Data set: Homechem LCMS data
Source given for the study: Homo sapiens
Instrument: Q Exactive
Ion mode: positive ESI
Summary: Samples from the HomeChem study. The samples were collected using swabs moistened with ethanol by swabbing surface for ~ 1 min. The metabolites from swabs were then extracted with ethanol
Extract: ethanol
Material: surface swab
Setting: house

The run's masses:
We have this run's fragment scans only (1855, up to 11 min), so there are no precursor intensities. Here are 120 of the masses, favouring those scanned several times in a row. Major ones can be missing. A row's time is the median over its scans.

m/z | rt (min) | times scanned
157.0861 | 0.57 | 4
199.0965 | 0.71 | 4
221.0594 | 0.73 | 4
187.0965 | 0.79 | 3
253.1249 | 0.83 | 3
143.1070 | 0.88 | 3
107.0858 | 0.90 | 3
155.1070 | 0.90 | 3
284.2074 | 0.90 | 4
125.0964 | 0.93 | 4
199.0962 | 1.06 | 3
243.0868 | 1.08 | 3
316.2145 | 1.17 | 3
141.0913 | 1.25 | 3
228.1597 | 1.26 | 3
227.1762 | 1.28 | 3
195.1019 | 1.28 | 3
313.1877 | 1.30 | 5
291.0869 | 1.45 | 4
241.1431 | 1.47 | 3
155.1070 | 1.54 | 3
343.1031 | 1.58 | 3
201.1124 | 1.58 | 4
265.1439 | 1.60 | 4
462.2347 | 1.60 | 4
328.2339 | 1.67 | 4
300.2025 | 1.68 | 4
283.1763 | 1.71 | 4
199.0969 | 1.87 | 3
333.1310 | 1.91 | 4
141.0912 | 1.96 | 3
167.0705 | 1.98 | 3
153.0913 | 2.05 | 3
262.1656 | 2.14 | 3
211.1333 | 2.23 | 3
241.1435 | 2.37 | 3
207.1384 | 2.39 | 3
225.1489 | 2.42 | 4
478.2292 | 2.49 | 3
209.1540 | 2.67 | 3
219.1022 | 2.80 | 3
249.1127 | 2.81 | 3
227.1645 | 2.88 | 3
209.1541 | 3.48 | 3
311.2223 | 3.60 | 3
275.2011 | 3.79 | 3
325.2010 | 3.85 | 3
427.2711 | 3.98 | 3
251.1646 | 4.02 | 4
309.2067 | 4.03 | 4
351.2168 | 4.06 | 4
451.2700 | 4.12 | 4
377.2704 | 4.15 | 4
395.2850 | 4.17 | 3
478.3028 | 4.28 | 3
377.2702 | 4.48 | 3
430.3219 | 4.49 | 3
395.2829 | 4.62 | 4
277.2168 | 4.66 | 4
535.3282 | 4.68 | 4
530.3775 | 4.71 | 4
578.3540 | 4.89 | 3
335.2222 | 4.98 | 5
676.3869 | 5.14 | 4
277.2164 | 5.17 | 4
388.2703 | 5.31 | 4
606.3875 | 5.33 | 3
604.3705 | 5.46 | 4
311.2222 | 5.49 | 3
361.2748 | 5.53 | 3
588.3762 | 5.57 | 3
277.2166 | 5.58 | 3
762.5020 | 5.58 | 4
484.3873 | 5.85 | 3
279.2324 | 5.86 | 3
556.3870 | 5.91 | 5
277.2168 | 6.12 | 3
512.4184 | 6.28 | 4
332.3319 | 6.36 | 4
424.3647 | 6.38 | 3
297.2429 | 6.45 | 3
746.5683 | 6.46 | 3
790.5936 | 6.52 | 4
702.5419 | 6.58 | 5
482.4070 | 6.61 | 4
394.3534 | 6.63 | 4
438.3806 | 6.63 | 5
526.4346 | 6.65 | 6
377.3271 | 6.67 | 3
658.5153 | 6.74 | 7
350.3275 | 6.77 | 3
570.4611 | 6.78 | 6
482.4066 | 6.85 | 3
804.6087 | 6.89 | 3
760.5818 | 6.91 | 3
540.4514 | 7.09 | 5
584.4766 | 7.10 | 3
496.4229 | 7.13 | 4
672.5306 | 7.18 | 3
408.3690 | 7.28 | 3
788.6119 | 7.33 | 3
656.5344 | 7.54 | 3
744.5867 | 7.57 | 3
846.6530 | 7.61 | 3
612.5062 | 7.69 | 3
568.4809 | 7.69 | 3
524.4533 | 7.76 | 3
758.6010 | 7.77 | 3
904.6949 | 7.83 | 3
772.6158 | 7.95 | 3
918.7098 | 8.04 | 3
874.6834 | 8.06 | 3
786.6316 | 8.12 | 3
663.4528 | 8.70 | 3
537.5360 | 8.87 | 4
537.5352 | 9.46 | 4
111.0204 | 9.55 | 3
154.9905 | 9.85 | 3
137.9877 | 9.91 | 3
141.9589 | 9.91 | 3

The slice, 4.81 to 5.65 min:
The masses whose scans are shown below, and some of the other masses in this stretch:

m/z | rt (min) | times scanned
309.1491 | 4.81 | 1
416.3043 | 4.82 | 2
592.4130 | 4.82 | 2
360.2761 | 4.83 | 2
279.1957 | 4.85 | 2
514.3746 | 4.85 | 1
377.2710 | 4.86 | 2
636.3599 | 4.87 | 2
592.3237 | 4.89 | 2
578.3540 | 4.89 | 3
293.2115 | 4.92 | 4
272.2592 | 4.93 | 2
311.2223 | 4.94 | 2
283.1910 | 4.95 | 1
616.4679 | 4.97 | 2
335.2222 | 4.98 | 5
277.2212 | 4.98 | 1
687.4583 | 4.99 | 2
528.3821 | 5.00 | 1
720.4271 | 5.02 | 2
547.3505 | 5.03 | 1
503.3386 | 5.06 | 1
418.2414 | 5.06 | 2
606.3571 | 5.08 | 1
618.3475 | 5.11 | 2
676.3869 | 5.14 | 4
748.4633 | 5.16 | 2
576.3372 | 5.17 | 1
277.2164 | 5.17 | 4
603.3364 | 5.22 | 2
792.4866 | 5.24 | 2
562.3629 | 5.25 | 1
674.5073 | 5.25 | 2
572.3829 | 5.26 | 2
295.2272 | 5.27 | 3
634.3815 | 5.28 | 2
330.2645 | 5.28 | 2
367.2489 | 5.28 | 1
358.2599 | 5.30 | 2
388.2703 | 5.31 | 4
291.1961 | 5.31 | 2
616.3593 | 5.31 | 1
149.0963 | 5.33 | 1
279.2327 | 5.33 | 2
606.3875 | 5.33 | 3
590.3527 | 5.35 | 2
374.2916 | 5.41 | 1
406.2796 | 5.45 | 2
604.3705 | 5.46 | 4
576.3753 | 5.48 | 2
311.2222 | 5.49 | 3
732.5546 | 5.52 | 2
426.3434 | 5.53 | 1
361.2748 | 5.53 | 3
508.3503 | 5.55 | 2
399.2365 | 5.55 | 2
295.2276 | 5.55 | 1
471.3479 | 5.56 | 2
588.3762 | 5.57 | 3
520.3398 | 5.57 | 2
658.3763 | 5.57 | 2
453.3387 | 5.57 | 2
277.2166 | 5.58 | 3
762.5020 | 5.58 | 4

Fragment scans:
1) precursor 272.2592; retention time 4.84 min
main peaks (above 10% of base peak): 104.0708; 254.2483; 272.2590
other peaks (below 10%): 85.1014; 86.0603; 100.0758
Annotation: Likely formula C16H33NO2 ([M+H]+, ion C16H34NO2+). (p = 0.89).
Candidates for C16H33NO2 [M+H]+, with the chance of each: 2-(Dodecyldimethylammonio)acetate, CCCCCCCCCCCC[N+](C)(C)CC(=O)[O-] (0.45) | 4-dodecyl-4-oxidomorpholin-4-ium, CCCCCCCCCCCC[N+]1([O-])CCOCC1 (0.06) | none of these (0.49)
Peaks: 272.2590 = C16H34NO2+ precursor | 254.2483 = C16H32NO+ (H2O lost) | 104.0708 = C4H10NO2+ (C12H24 lost) | 100.0758 = C5H10NO+ (C11H24O lost) | 85.1014 = C6H13+ (C10H21NO2 lost)

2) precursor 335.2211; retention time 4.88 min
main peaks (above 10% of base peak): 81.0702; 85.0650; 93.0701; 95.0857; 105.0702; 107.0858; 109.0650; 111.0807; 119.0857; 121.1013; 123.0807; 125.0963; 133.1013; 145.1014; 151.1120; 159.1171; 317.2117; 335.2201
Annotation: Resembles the [M+H-2H2O]+ spectrum of FA 18:2;O3 (m/z 293.2111); the precursor differs by +C2H2O. (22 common, 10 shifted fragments) That gives C20H31O4+. The link is tentative.
Peaks: 335.2201 = C20H31O4+ precursor | 317.2117 = C20H29O3+ (H2O lost) | 159.1171 = C12H15+ (C8H16O4 lost) | 151.1120 = C10H15O+ (C10H16O3 lost) | 145.1014 = C11H13+ (C9H18O4 lost) | 133.1013 = C10H13+ | 125.0963 = C8H13O+ | 123.0807 = C8H11O+ | 121.1013 = C9H13+ | 119.0857 = C9H11+ | 111.0807 = C7H11O+ | 109.0650 = C7H9O+ | 107.0858 = C8H11+ | 105.0702 = C8H9+ | 95.0857 = C7H11+ | 93.0701 = C7H9+ | 81.0702 = C6H9+

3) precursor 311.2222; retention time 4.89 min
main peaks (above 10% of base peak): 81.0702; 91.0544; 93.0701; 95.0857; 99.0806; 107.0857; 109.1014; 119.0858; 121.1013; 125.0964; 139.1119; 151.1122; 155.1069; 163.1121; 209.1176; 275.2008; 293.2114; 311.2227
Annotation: The ion is C18H31O4+. (p = 1.00).
Peaks: 311.2227 = C18H31O4+ precursor | 293.2114 = C18H29O3+ (H2O lost) | 275.2008 = C18H27O2+ (2 H2O lost) | 209.1176 = C12H17O3+ (C6H14O lost) | 163.1121 = C11H15O+ (C7H16O3 lost) | 155.1069 = C9H15O2+ (C9H16O2 lost) | 151.1122 = C10H15O+ (C8H16O3 lost) | 139.1119 = C9H15O+ (C9H16O3 lost) | 125.0964 = C8H13O+ (C10H18O3 lost) | 121.1013 = C9H13+ (C9H18O4 lost) | 119.0858 = C9H11+ (C9H20O4 lost) | 109.1014 = C8H13+ | 107.0857 = C8H11+ | 99.0806 = C6H11O+ | 95.0857 = C7H11+ | 93.0701 = C7H9+ | 91.0544 = C7H7+ | 81.0702 = C6H9+

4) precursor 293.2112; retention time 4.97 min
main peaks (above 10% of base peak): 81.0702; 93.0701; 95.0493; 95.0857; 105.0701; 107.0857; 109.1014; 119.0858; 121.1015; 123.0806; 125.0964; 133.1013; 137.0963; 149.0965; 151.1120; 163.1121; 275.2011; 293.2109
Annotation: The ion is C18H29O3+. (p = 1.00).
Peaks: 293.2109 = C18H29O3+ precursor | 275.2011 = C18H27O2+ (H2O lost) | 163.1121 = C11H15O+ (C7H14O2 lost) | 151.1120 = C10H15O+ (C8H14O2 lost) | 149.0965 = C10H13O+ (C8H16O2 lost) | 137.0963 = C9H13O+ (C9H16O2 lost) | 133.1013 = C10H13+ (C8H16O3 lost) | 125.0964 = C8H13O+ (C10H16O2 lost) | 123.0806 = C8H11O+ (C10H18O2 lost) | 121.1015 = C9H13+ (C9H16O3 lost) | 119.0858 = C9H11+ (C9H18O3 lost) | 109.1014 = C8H13+ (C10H16O3 lost) | 107.0857 = C8H11+ (C10H18O3 lost) | 105.0701 = C8H9+ (C10H20O3 lost) | 95.0857 = C7H11+ (C11H18O3 lost) | 95.0493 = C6H7O+ (C12H22O2 lost) | 93.0701 = C7H9+ | 81.0702 = C6H9+

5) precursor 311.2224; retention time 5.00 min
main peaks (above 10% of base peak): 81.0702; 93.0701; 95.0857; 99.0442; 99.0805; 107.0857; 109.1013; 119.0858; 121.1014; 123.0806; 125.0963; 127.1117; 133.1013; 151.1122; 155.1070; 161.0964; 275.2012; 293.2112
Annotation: The ion is C18H31O4+. (p = 1.00).
Peaks: 293.2112 = C18H29O3+ (H2O lost) | 275.2012 = C18H27O2+ (2 H2O lost) | 161.0964 = C11H13O+ | 155.1070 = C9H15O2+ (C9H16O2 lost) | 151.1122 = C10H15O+ (C8H16O3 lost) | 133.1013 = C10H13+ (C8H18O4 lost) | 127.1117 = C8H15O+ (C10H16O3 lost) | 125.0963 = C8H13O+ (C10H18O3 lost) | 123.0806 = C8H11O+ (C10H20O3 lost) | 121.1014 = C9H13+ (C9H18O4 lost) | 119.0858 = C9H11+ (C9H20O4 lost) | 109.1013 = C8H13+ | 107.0857 = C8H11+ | 99.0805 = C6H11O+ | 99.0442 = C5H7O2+ | 95.0857 = C7H11+ | 93.0701 = C7H9+ | 81.0702 = C6H9+

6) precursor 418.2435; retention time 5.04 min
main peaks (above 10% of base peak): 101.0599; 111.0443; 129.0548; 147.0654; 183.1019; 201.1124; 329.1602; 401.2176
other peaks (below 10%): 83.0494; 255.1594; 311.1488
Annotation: Level 3: C20H32O8 | [M+NH4]+ | (AA-BD)2 cylic or isomer | C1(=O)CCCCC(=O)OCCCCOC(=O)CCCCC(=O)OCCCCO1.
Peaks: 401.2176 = C20H33O8+ (NH3 lost) | 255.1594 = C14H23O4+ (C6H13NO4 lost) | 201.1124 = C10H17O4+ | 183.1019 = C10H15O3+ | 147.0654 = C6H11O4+ | 129.0548 = C6H9O3+ | 111.0443 = C6H7O2+ | 101.0599 = C5H9O2+ | 83.0494 = C5H7O+

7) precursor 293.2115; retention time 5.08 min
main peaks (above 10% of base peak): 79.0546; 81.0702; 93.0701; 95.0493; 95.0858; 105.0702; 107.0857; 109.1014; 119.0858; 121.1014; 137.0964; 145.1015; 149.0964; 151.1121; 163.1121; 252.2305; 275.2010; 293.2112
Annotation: The ion is C18H29O3+. (p = 1.00).
Peaks: 293.2112 = C18H29O3+ precursor | 275.2010 = C18H27O2+ (H2O lost) | 163.1121 = C11H15O+ (C7H14O2 lost) | 151.1121 = C10H15O+ (C8H14O2 lost) | 149.0964 = C10H13O+ (C8H16O2 lost) | 145.1015 = C11H13+ (C7H16O3 lost) | 137.0964 = C9H13O+ (C9H16O2 lost) | 121.1014 = C9H13+ (C9H16O3 lost) | 119.0858 = C9H11+ (C9H18O3 lost) | 109.1014 = C8H13+ (C10H16O3 lost) | 107.0857 = C8H11+ (C10H18O3 lost) | 105.0702 = C8H9+ (C10H20O3 lost) | 95.0858 = C7H11+ (C11H18O3 lost) | 95.0493 = C6H7O+ (C12H22O2 lost) | 93.0701 = C7H9+ | 81.0702 = C6H9+ | 79.0546 = C6H7+

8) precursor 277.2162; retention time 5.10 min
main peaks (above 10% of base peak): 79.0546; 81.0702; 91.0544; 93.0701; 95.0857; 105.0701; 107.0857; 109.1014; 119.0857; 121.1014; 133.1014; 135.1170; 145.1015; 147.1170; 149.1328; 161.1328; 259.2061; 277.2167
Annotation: The ion is C18H29O2+. (p = 1.00).
Peaks: 277.2167 = C18H29O2+ precursor | 259.2061 = C18H27O+ (H2O lost) | 161.1328 = C12H17+ (C6H12O2 lost) | 149.1328 = C11H17+ (C7H12O2 lost) | 147.1170 = C11H15+ (C7H14O2 lost) | 145.1015 = C11H13+ (C7H16O2 lost) | 135.1170 = C10H15+ (C8H14O2 lost) | 133.1014 = C10H13+ (C8H16O2 lost) | 121.1014 = C9H13+ (C9H16O2 lost) | 119.0857 = C9H11+ (C9H18O2 lost) | 109.1014 = C8H13+ (C10H16O2 lost) | 107.0857 = C8H11+ (C10H18O2 lost) | 105.0701 = C8H9+ (C10H20O2 lost) | 95.0857 = C7H11+ (C11H18O2 lost) | 93.0701 = C7H9+ (C11H20O2 lost) | 91.0544 = C7H7+ (C11H22O2 lost) | 81.0702 = C6H9+ (C12H20O2 lost) | 79.0546 = C6H7+ (C12H22O2 lost)

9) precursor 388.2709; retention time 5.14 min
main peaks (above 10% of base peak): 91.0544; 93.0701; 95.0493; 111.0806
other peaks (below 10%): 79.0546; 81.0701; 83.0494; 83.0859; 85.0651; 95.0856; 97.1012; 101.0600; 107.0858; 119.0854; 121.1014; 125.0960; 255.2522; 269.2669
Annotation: The ion is C20H38NO6+. (p = 0.91).
Peaks: 125.0960 = C8H13O+ | 111.0806 = C7H11O+ | 107.0858 = C8H11+ | 101.0600 = C5H9O2+ | 97.1012 = C7H13+ | 95.0493 = C6H7O+ | 93.0701 = C7H9+ | 91.0544 = C7H7+ | 83.0859 = C6H11+ | 83.0494 = C5H7O+ | 81.0701 = C6H9+

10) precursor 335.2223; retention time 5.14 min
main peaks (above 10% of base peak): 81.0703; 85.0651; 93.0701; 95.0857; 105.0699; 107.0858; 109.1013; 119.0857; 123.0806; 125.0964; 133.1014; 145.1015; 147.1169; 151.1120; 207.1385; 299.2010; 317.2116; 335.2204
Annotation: The ion is C20H31O4+. (p = 1.00).
Peaks: 335.2204 = C20H31O4+ precursor | 317.2116 = C20H29O3+ (H2O lost) | 299.2010 = C20H27O2+ (2 H2O lost) | 207.1385 = C13H19O2+ (C7H12O2 lost) | 151.1120 = C10H15O+ (C10H16O3 lost) | 147.1169 = C11H15+ (C9H16O4 lost) | 145.1015 = C11H13+ (C9H18O4 lost) | 133.1014 = C10H13+ | 125.0964 = C8H13O+ | 123.0806 = C8H11O+ | 119.0857 = C9H11+ | 109.1013 = C8H13+ | 107.0858 = C8H11+ | 105.0699 = C8H9+ | 95.0857 = C7H11+ | 93.0701 = C7H9+ | 85.0651 = C5H9O+ | 81.0703 = C6H9+

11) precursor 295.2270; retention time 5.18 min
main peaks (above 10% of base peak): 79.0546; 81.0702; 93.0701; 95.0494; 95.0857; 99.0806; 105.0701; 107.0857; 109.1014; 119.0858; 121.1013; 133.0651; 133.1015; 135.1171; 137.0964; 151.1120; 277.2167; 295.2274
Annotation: The ion is C18H31O3+. (p = 1.00).
Peaks: 295.2274 = C18H31O3+ precursor | 277.2167 = C18H29O2+ (H2O lost) | 151.1120 = C10H15O+ (C8H16O2 lost) | 137.0964 = C9H13O+ (C9H18O2 lost) | 135.1171 = C10H15+ (C8H16O3 lost) | 133.1015 = C10H13+ (C8H18O3 lost) | 133.0651 = C9H9O+ | 121.1013 = C9H13+ (C9H18O3 lost) | 119.0858 = C9H11+ (C9H20O3 lost) | 109.1014 = C8H13+ (C10H18O3 lost) | 107.0857 = C8H11+ (C10H20O3 lost) | 105.0701 = C8H9+ (C10H22O3 lost) | 99.0806 = C6H11O+ (C12H20O2 lost) | 95.0857 = C7H11+ | 95.0494 = C6H7O+ | 93.0701 = C7H9+ | 81.0702 = C6H9+ | 79.0546 = C6H7+

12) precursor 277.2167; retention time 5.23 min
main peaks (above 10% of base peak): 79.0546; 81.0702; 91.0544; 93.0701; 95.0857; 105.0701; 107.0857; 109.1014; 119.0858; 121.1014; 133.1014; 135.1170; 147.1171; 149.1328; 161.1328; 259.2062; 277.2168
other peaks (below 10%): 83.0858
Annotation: The ion is C18H29O2+. (p = 1.00).
Peaks: 277.2168 = C18H29O2+ precursor | 259.2062 = C18H27O+ (H2O lost) | 161.1328 = C12H17+ (C6H12O2 lost) | 149.1328 = C11H17+ (C7H12O2 lost) | 147.1171 = C11H15+ (C7H14O2 lost) | 135.1170 = C10H15+ (C8H14O2 lost) | 133.1014 = C10H13+ (C8H16O2 lost) | 121.1014 = C9H13+ (C9H16O2 lost) | 119.0858 = C9H11+ (C9H18O2 lost) | 109.1014 = C8H13+ (C10H16O2 lost) | 107.0857 = C8H11+ (C10H18O2 lost) | 105.0701 = C8H9+ (C10H20O2 lost) | 95.0857 = C7H11+ (C11H18O2 lost) | 93.0701 = C7H9+ (C11H20O2 lost) | 91.0544 = C7H7+ (C11H22O2 lost) | 83.0858 = C6H11+ (C12H18O2 lost) | 81.0702 = C6H9+ (C12H20O2 lost) | 79.0546 = C6H7+ (C12H22O2 lost)

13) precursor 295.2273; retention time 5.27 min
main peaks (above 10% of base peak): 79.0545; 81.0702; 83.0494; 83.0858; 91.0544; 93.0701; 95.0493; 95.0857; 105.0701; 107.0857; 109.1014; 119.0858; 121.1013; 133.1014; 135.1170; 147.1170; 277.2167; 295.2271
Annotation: The ion is C18H31O3+. (p = 1.00).
Peaks: 295.2271 = C18H31O3+ precursor | 277.2167 = C18H29O2+ (H2O lost) | 147.1170 = C11H15+ (C7H16O3 lost) | 135.1170 = C10H15+ (C8H16O3 lost) | 133.1014 = C10H13+ (C8H18O3 lost) | 121.1013 = C9H13+ (C9H18O3 lost) | 119.0858 = C9H11+ (C9H20O3 lost) | 109.1014 = C8H13+ (C10H18O3 lost) | 107.0857 = C8H11+ (C10H20O3 lost) | 105.0701 = C8H9+ (C10H22O3 lost) | 95.0857 = C7H11+ | 95.0493 = C6H7O+ | 93.0701 = C7H9+ | 91.0544 = C7H7+ | 83.0858 = C6H11+ | 83.0494 = C5H7O+ | 81.0702 = C6H9+ | 79.0545 = C6H7+

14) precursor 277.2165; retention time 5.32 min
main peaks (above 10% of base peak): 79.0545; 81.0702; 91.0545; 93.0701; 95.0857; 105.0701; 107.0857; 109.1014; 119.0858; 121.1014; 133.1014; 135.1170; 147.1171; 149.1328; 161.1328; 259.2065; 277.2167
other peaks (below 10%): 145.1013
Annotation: The ion is C18H29O2+. (p = 1.00).
Peaks: 277.2167 = C18H29O2+ precursor | 259.2065 = C18H27O+ (H2O lost) | 161.1328 = C12H17+ (C6H12O2 lost) | 149.1328 = C11H17+ (C7H12O2 lost) | 147.1171 = C11H15+ (C7H14O2 lost) | 145.1013 = C11H13+ (C7H16O2 lost) | 135.1170 = C10H15+ (C8H14O2 lost) | 133.1014 = C10H13+ (C8H16O2 lost) | 121.1014 = C9H13+ (C9H16O2 lost) | 119.0858 = C9H11+ (C9H18O2 lost) | 109.1014 = C8H13+ (C10H16O2 lost) | 107.0857 = C8H11+ (C10H18O2 lost) | 105.0701 = C8H9+ (C10H20O2 lost) | 95.0857 = C7H11+ (C11H18O2 lost) | 93.0701 = C7H9+ (C11H20O2 lost) | 91.0545 = C7H7+ (C11H22O2 lost) | 81.0702 = C6H9+ (C12H20O2 lost) | 79.0545 = C6H7+ (C12H22O2 lost)

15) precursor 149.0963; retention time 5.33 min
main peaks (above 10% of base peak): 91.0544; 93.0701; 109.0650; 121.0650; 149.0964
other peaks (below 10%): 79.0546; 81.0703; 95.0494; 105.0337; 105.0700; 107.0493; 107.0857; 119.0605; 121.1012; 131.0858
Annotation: The ion is C10H13O+. (p = 1.00).
Peaks: 149.0964 = C10H13O+ precursor | 121.1012 = C9H13+ (CO lost) | 121.0650 = C8H9O+ (C2H4 lost) | 109.0650 = C7H9O+ (C3H4 lost) | 107.0857 = C8H11+ (C2H2O lost) | 107.0493 = C7H7O+ (C3H6 lost) | 105.0337 = C7H5O+ (C3H8 lost) | 93.0701 = C7H9+ (C3H4O lost) | 91.0544 = C7H7+ (C3H6O lost) | 81.0703 = C6H9+ (C4H4O lost)

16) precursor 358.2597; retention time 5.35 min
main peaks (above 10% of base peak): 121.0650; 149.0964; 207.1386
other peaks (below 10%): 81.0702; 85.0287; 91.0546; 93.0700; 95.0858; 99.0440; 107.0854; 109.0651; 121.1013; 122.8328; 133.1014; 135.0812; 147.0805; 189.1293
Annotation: The ion is C19H36NO5+. Another ion of the same compound would help confirm this. (p = 0.92).
Peaks: 149.0964 = C10H13O+ | 147.0805 = C10H11O+ | 121.1013 = C9H13+ | 121.0650 = C8H9O+ | 95.0858 = C7H11+ | 93.0700 = C7H9+ | 85.0287 = C4H5O2+ | 81.0702 = C6H9+

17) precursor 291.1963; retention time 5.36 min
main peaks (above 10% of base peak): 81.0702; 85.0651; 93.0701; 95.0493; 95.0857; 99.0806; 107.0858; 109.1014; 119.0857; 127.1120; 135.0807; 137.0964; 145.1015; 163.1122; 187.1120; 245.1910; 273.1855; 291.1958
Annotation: The ion is C18H27O3+. (p = 1.00).
Peaks: 291.1958 = C18H27O3+ precursor | 273.1855 = C18H25O2+ (H2O lost) | 245.1910 = C17H25O+ (CH2O2 lost) | 187.1120 = C13H15O+ (C5H12O2 lost) | 163.1122 = C11H15O+ (C7H12O2 lost) | 145.1015 = C11H13+ (C7H14O3 lost) | 137.0964 = C9H13O+ (C9H14O2 lost) | 135.0807 = C9H11O+ (C9H16O2 lost) | 127.1120 = C8H15O+ (C10H12O2 lost) | 119.0857 = C9H11+ (C9H16O3 lost) | 109.1014 = C8H13+ (C10H14O3 lost) | 107.0858 = C8H11+ (C10H16O3 lost) | 99.0806 = C6H11O+ (C12H16O2 lost) | 95.0857 = C7H11+ (C11H16O3 lost) | 95.0493 = C6H7O+ (C12H20O2 lost) | 93.0701 = C7H9+ (C11H18O3 lost) | 85.0651 = C5H9O+ | 81.0702 = C6H9+

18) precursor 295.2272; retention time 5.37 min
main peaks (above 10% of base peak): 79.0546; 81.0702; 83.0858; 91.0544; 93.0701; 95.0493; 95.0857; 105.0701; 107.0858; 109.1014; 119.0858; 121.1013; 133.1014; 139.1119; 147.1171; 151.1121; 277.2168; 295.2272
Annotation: The ion is C18H31O3+. (p = 1.00).
Peaks: 295.2272 = C18H31O3+ precursor | 277.2168 = C18H29O2+ (H2O lost) | 151.1121 = C10H15O+ (C8H16O2 lost) | 147.1171 = C11H15+ (C7H16O3 lost) | 139.1119 = C9H15O+ (C9H16O2 lost) | 133.1014 = C10H13+ (C8H18O3 lost) | 121.1013 = C9H13+ (C9H18O3 lost) | 119.0858 = C9H11+ (C9H20O3 lost) | 109.1014 = C8H13+ (C10H18O3 lost) | 107.0858 = C8H11+ (C10H20O3 lost) | 105.0701 = C8H9+ (C10H22O3 lost) | 95.0857 = C7H11+ | 95.0493 = C6H7O+ | 93.0701 = C7H9+ | 91.0544 = C7H7+ | 83.0858 = C6H11+ | 81.0702 = C6H9+ | 79.0546 = C6H7+

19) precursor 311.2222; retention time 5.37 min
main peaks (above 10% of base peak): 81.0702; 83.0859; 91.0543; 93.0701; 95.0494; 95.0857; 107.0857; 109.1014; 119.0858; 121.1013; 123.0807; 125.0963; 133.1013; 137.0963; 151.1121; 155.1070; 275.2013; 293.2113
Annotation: The ion is C18H31O4+. (p = 1.00).
Peaks: 293.2113 = C18H29O3+ (H2O lost) | 275.2013 = C18H27O2+ (2 H2O lost) | 155.1070 = C9H15O2+ (C9H16O2 lost) | 151.1121 = C10H15O+ (C8H16O3 lost) | 137.0963 = C9H13O+ (C9H18O3 lost) | 133.1013 = C10H13+ (C8H18O4 lost) | 125.0963 = C8H13O+ (C10H18O3 lost) | 123.0807 = C8H11O+ (C10H20O3 lost) | 121.1013 = C9H13+ (C9H18O4 lost) | 119.0858 = C9H11+ (C9H20O4 lost) | 109.1014 = C8H13+ | 107.0857 = C8H11+ | 95.0857 = C7H11+ | 95.0494 = C6H7O+ | 93.0701 = C7H9+ | 91.0543 = C7H7+ | 83.0859 = C6H11+ | 81.0702 = C6H9+

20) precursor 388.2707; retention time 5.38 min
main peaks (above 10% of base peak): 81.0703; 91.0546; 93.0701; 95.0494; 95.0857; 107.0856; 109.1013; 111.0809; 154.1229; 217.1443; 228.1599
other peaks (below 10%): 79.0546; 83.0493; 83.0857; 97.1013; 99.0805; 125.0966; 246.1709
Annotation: Ion formula probably C20H38NO6+. (p = 0.81).
Peaks: 246.1709 = C12H24NO4+ (C8H14O2 lost) | 228.1599 = C12H22NO3+ (C8H16O3 lost) | 217.1443 = C11H21O4+ (C9H17NO2 lost) | 154.1229 = C9H16NO+ | 125.0966 = C8H13O+ | 111.0809 = C7H11O+ | 109.1013 = C8H13+ | 107.0856 = C8H11+ | 99.0805 = C6H11O+ | 97.1013 = C7H13+ | 95.0857 = C7H11+ | 95.0494 = C6H7O+ | 93.0701 = C7H9+ | 91.0546 = C7H7+ | 83.0857 = C6H11+ | 83.0493 = C5H7O+ | 81.0703 = C6H9+ | 79.0546 = C6H7+

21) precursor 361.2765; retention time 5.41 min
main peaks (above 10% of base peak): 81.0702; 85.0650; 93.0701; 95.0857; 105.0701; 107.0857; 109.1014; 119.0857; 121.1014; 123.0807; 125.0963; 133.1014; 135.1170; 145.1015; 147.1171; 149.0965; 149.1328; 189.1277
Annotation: The ion is C23H37O3+. (p = 0.99).
Peaks: 189.1277 = C13H17O+ (C10H20O2 lost) | 149.1328 = C11H17+ | 149.0965 = C10H13O+ | 147.1171 = C11H15+ | 145.1015 = C11H13+ | 135.1170 = C10H15+ | 133.1014 = C10H13+ | 125.0963 = C8H13O+ | 123.0807 = C8H11O+ | 121.1014 = C9H13+ | 119.0857 = C9H11+ | 109.1014 = C8H13+ | 107.0857 = C8H11+ | 105.0701 = C8H9+ | 95.0857 = C7H11+ | 93.0701 = C7H9+ | 85.0650 = C5H9O+ | 81.0702 = C6H9+

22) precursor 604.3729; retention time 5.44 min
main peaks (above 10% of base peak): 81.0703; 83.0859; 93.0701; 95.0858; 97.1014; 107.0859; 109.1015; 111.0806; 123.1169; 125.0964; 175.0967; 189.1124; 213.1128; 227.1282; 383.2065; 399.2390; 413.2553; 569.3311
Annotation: Likely formula C30H50O11 ([M+NH4]+, ion C30H54NO11+). (p = 0.97).
Peaks: 569.3311 = C30H49O10+ (H2O + NH3 lost) | 413.2553 = C22H37O7+ (C8H17NO4 lost) | 399.2390 = C21H35O7+ | 383.2065 = C20H31O7+ | 227.1282 = C12H19O4+ | 213.1128 = C11H17O4+ | 189.1124 = C9H17O4+ | 175.0967 = C8H15O4+ | 125.0964 = C8H13O+ | 123.1169 = C9H15+ | 111.0806 = C7H11O+ | 109.1015 = C8H13+ | 107.0859 = C8H11+ | 97.1014 = C7H13+ | 95.0858 = C7H11+ | 93.0701 = C7H9+ | 83.0859 = C6H11+ | 81.0703 = C6H9+

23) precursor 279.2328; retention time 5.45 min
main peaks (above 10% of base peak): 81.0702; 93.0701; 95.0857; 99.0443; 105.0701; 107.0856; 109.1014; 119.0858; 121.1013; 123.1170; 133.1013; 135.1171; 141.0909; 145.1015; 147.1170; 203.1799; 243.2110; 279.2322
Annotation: The ion is C18H31O2+. (p = 1.00).
Peaks: 279.2322 = C18H31O2+ precursor | 243.2110 = C18H27+ (2 H2O lost) | 203.1799 = C15H23+ (C3H8O2 lost) | 147.1170 = C11H15+ (C7H16O2 lost) | 145.1015 = C11H13+ | 141.0909 = C8H13O2+ (C10H18 lost) | 135.1171 = C10H15+ (C8H16O2 lost) | 133.1013 = C10H13+ (C8H18O2 lost) | 123.1170 = C9H15+ (C9H16O2 lost) | 121.1013 = C9H13+ (C9H18O2 lost) | 119.0858 = C9H11+ (C9H20O2 lost) | 109.1014 = C8H13+ (C10H18O2 lost) | 107.0856 = C8H11+ (C10H20O2 lost) | 105.0701 = C8H9+ (C10H22O2 lost) | 99.0443 = C5H7O2+ (C13H24 lost) | 95.0857 = C7H11+ (C11H20O2 lost) | 93.0701 = C7H9+ (C11H22O2 lost) | 81.0702 = C6H9+ (C12H22O2 lost)

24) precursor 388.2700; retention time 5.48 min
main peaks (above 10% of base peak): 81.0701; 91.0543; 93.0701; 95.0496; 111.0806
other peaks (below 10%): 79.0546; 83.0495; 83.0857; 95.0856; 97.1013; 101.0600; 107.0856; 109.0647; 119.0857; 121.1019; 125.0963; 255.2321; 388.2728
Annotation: The ion is C20H38NO6+. (p = 0.91).
Peaks: 388.2728 = C20H38NO6+ precursor | 255.2321 = C16H31O2+ (C4H7NO4 lost) | 125.0963 = C8H13O+ | 121.1019 = C9H13+ | 119.0857 = C9H11+ | 111.0806 = C7H11O+ | 107.0856 = C8H11+ | 101.0600 = C5H9O2+ | 97.1013 = C7H13+ | 95.0856 = C7H11+ | 95.0496 = C6H7O+ | 93.0701 = C7H9+ | 91.0543 = C7H7+ | 83.0857 = C6H11+ | 83.0495 = C5H7O+ | 81.0701 = C6H9+ | 79.0546 = C6H7+

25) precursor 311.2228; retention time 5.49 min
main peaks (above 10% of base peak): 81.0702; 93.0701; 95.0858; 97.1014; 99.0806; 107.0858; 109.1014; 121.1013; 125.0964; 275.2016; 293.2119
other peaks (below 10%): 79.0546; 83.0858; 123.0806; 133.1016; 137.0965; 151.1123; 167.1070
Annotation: The ion is C18H31O4+. (p = 1.00).
Peaks: 293.2119 = C18H29O3+ (H2O lost) | 275.2016 = C18H27O2+ (2 H2O lost) | 167.1070 = C10H15O2+ (C8H16O2 lost) | 151.1123 = C10H15O+ (C8H16O3 lost) | 137.0965 = C9H13O+ (C9H18O3 lost) | 133.1016 = C10H13+ (C8H18O4 lost) | 125.0964 = C8H13O+ (C10H18O3 lost) | 123.0806 = C8H11O+ (C10H20O3 lost) | 121.1013 = C9H13+ (C9H18O4 lost) | 109.1014 = C8H13+ | 107.0858 = C8H11+ | 99.0806 = C6H11O+ | 97.1014 = C7H13+ | 95.0858 = C7H11+ | 93.0701 = C7H9+ | 83.0858 = C6H11+ | 81.0702 = C6H9+ | 79.0546 = C6H7+

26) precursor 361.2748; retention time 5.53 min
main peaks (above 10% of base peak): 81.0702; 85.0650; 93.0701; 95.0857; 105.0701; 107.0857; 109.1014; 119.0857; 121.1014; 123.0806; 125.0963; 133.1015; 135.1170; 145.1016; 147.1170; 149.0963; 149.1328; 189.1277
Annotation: The ion is C23H37O3+. (p = 0.99).
Peaks: 189.1277 = C13H17O+ (C10H20O2 lost) | 149.1328 = C11H17+ | 149.0963 = C10H13O+ | 147.1170 = C11H15+ | 145.1016 = C11H13+ | 135.1170 = C10H15+ | 133.1015 = C10H13+ | 125.0963 = C8H13O+ | 123.0806 = C8H11O+ | 121.1014 = C9H13+ | 119.0857 = C9H11+ | 109.1014 = C8H13+ | 107.0857 = C8H11+ | 105.0701 = C8H9+ | 95.0857 = C7H11+ | 93.0701 = C7H9+ | 85.0650 = C5H9O+ | 81.0702 = C6H9+

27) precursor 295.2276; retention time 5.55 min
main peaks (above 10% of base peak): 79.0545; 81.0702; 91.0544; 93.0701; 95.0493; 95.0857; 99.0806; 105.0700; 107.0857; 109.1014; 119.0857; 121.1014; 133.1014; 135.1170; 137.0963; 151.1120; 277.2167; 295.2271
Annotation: Likely formula C18H30O3 ([M+H]+, ion C18H31O3+). (p = 0.89).
Peaks: 295.2271 = C18H31O3+ precursor | 277.2167 = C18H29O2+ (H2O lost) | 151.1120 = C10H15O+ (C8H16O2 lost) | 137.0963 = C9H13O+ (C9H18O2 lost) | 135.1170 = C10H15+ (C8H16O3 lost) | 133.1014 = C10H13+ (C8H18O3 lost) | 121.1014 = C9H13+ (C9H18O3 lost) | 119.0857 = C9H11+ (C9H20O3 lost) | 109.1014 = C8H13+ (C10H18O3 lost) | 107.0857 = C8H11+ (C10H20O3 lost) | 105.0700 = C8H9+ (C10H22O3 lost) | 99.0806 = C6H11O+ (C12H20O2 lost) | 95.0857 = C7H11+ | 95.0493 = C6H7O+ | 93.0701 = C7H9+ | 91.0544 = C7H7+ | 81.0702 = C6H9+ | 79.0545 = C6H7+

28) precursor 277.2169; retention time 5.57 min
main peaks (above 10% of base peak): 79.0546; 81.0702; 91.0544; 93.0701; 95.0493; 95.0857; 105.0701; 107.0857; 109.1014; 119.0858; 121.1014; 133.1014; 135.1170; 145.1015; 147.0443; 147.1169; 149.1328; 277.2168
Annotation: The ion is C18H29O2+. (p = 1.00).
Peaks: 277.2168 = C18H29O2+ precursor | 149.1328 = C11H17+ (C7H12O2 lost) | 147.1169 = C11H15+ (C7H14O2 lost) | 145.1015 = C11H13+ (C7H16O2 lost) | 135.1170 = C10H15+ (C8H14O2 lost) | 133.1014 = C10H13+ (C8H16O2 lost) | 121.1014 = C9H13+ (C9H16O2 lost) | 119.0858 = C9H11+ (C9H18O2 lost) | 109.1014 = C8H13+ (C10H16O2 lost) | 107.0857 = C8H11+ (C10H18O2 lost) | 105.0701 = C8H9+ (C10H20O2 lost) | 95.0857 = C7H11+ (C11H18O2 lost) | 95.0493 = C6H7O+ (C12H22O lost) | 93.0701 = C7H9+ (C11H20O2 lost) | 91.0544 = C7H7+ (C11H22O2 lost) | 81.0702 = C6H9+ (C12H20O2 lost) | 79.0546 = C6H7+ (C12H22O2 lost)

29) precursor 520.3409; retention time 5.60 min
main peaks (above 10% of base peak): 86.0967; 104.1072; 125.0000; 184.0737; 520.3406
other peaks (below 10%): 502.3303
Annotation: Lipid: LPC 18:2 (C26H50NO7P, [M+H]+). The chain is known only by its carbons and double bonds.
Peaks: 520.3406 = C26H51NO7P+ precursor | 502.3303 = C26H49NO6P+ (H2O lost) | 184.0737 = C5H15NO4P+ | 125.0000 = C2H6O4P+ | 104.1072 = C5H14NO+ | 86.0967 = C5H12N+

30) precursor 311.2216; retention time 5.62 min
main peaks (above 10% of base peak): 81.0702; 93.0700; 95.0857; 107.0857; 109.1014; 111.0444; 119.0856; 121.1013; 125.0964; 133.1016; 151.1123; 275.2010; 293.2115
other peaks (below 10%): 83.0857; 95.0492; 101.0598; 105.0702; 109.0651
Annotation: The ion is C18H31O4+. (p = 1.00).
Peaks: 293.2115 = C18H29O3+ (H2O lost) | 275.2010 = C18H27O2+ (2 H2O lost) | 151.1123 = C10H15O+ (C8H16O3 lost) | 133.1016 = C10H13+ (C8H18O4 lost) | 125.0964 = C8H13O+ (C10H18O3 lost) | 121.1013 = C9H13+ (C9H18O4 lost) | 119.0856 = C9H11+ (C9H20O4 lost) | 111.0444 = C6H7O2+ | 109.1014 = C8H13+ | 109.0651 = C7H9O+ | 107.0857 = C8H11+ | 105.0702 = C8H9+ | 101.0598 = C5H9O2+ | 95.0857 = C7H11+ | 95.0492 = C6H7O+ | 93.0700 = C7H9+ | 83.0857 = C6H11+ | 81.0702 = C6H9+

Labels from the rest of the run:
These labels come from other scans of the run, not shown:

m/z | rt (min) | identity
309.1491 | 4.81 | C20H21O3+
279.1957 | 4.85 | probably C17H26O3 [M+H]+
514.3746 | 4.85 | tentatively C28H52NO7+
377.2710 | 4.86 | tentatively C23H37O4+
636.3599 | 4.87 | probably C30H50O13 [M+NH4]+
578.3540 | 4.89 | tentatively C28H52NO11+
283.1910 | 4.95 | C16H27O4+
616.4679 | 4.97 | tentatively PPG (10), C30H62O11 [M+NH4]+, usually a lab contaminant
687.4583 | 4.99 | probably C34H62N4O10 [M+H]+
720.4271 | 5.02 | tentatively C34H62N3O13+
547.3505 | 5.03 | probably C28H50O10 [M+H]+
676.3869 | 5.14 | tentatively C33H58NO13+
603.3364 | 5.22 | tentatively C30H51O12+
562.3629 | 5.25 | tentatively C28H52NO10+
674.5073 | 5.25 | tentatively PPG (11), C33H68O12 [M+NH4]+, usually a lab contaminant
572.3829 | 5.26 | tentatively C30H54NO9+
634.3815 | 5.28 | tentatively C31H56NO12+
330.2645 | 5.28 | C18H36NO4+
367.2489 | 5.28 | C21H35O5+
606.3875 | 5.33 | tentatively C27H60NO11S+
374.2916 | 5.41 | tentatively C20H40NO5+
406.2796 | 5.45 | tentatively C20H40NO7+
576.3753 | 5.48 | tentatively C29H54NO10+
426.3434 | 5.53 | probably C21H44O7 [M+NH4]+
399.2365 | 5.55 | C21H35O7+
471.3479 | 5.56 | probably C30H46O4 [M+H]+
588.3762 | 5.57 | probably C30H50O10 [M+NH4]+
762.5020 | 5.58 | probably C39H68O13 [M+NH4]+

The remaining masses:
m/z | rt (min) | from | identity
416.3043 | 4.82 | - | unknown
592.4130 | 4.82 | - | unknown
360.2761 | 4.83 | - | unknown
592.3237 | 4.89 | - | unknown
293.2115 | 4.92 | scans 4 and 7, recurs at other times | C18H29O3+ (perhaps background, or a peak's tail)
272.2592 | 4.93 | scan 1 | probably C16H33NO2 [M+H]+
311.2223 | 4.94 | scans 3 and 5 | C18H31O4+
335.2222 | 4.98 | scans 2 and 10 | C20H31O4+
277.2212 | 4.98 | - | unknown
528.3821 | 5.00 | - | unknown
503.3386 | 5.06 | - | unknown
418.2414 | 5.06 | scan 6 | tentatively (AA-BD)2 cylic or an isomer, C20H32O8 [M+NH4]+, usually a lab contaminant
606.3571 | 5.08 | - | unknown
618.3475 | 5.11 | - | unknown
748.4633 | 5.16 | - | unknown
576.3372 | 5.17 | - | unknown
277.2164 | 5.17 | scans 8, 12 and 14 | C18H29O2+
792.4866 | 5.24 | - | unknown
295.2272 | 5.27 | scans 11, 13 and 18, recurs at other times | C18H31O3+ (perhaps background, or a peak's tail)
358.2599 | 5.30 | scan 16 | probably C19H36NO5+
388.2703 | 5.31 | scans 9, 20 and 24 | C20H38NO6+
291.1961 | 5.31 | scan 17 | C18H27O3+
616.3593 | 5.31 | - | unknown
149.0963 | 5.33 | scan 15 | C10H13O+
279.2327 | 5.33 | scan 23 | C18H31O2+
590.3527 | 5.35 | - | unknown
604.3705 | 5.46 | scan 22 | probably C30H50O11 [M+NH4]+
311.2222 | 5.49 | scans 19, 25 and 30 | C18H31O4+
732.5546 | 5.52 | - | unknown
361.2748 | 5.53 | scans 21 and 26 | C23H37O3+
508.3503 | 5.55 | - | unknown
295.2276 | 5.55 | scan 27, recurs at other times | probably C18H30O3 [M+H]+ (perhaps background, or a peak's tail)
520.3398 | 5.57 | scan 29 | LPC 18:2, C26H50NO7P [M+H]+
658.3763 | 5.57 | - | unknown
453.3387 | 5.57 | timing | probably [M+H-H2O]+ of the molecule that gives 471.3479 (C30H46O4)
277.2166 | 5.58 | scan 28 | C18H29O2+

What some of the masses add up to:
- At 5.56 min, 2 masses probably come from one molecule, C30H46O4: 471.3479 [M+H]+ and 453.3387 [M+H-H2O]+.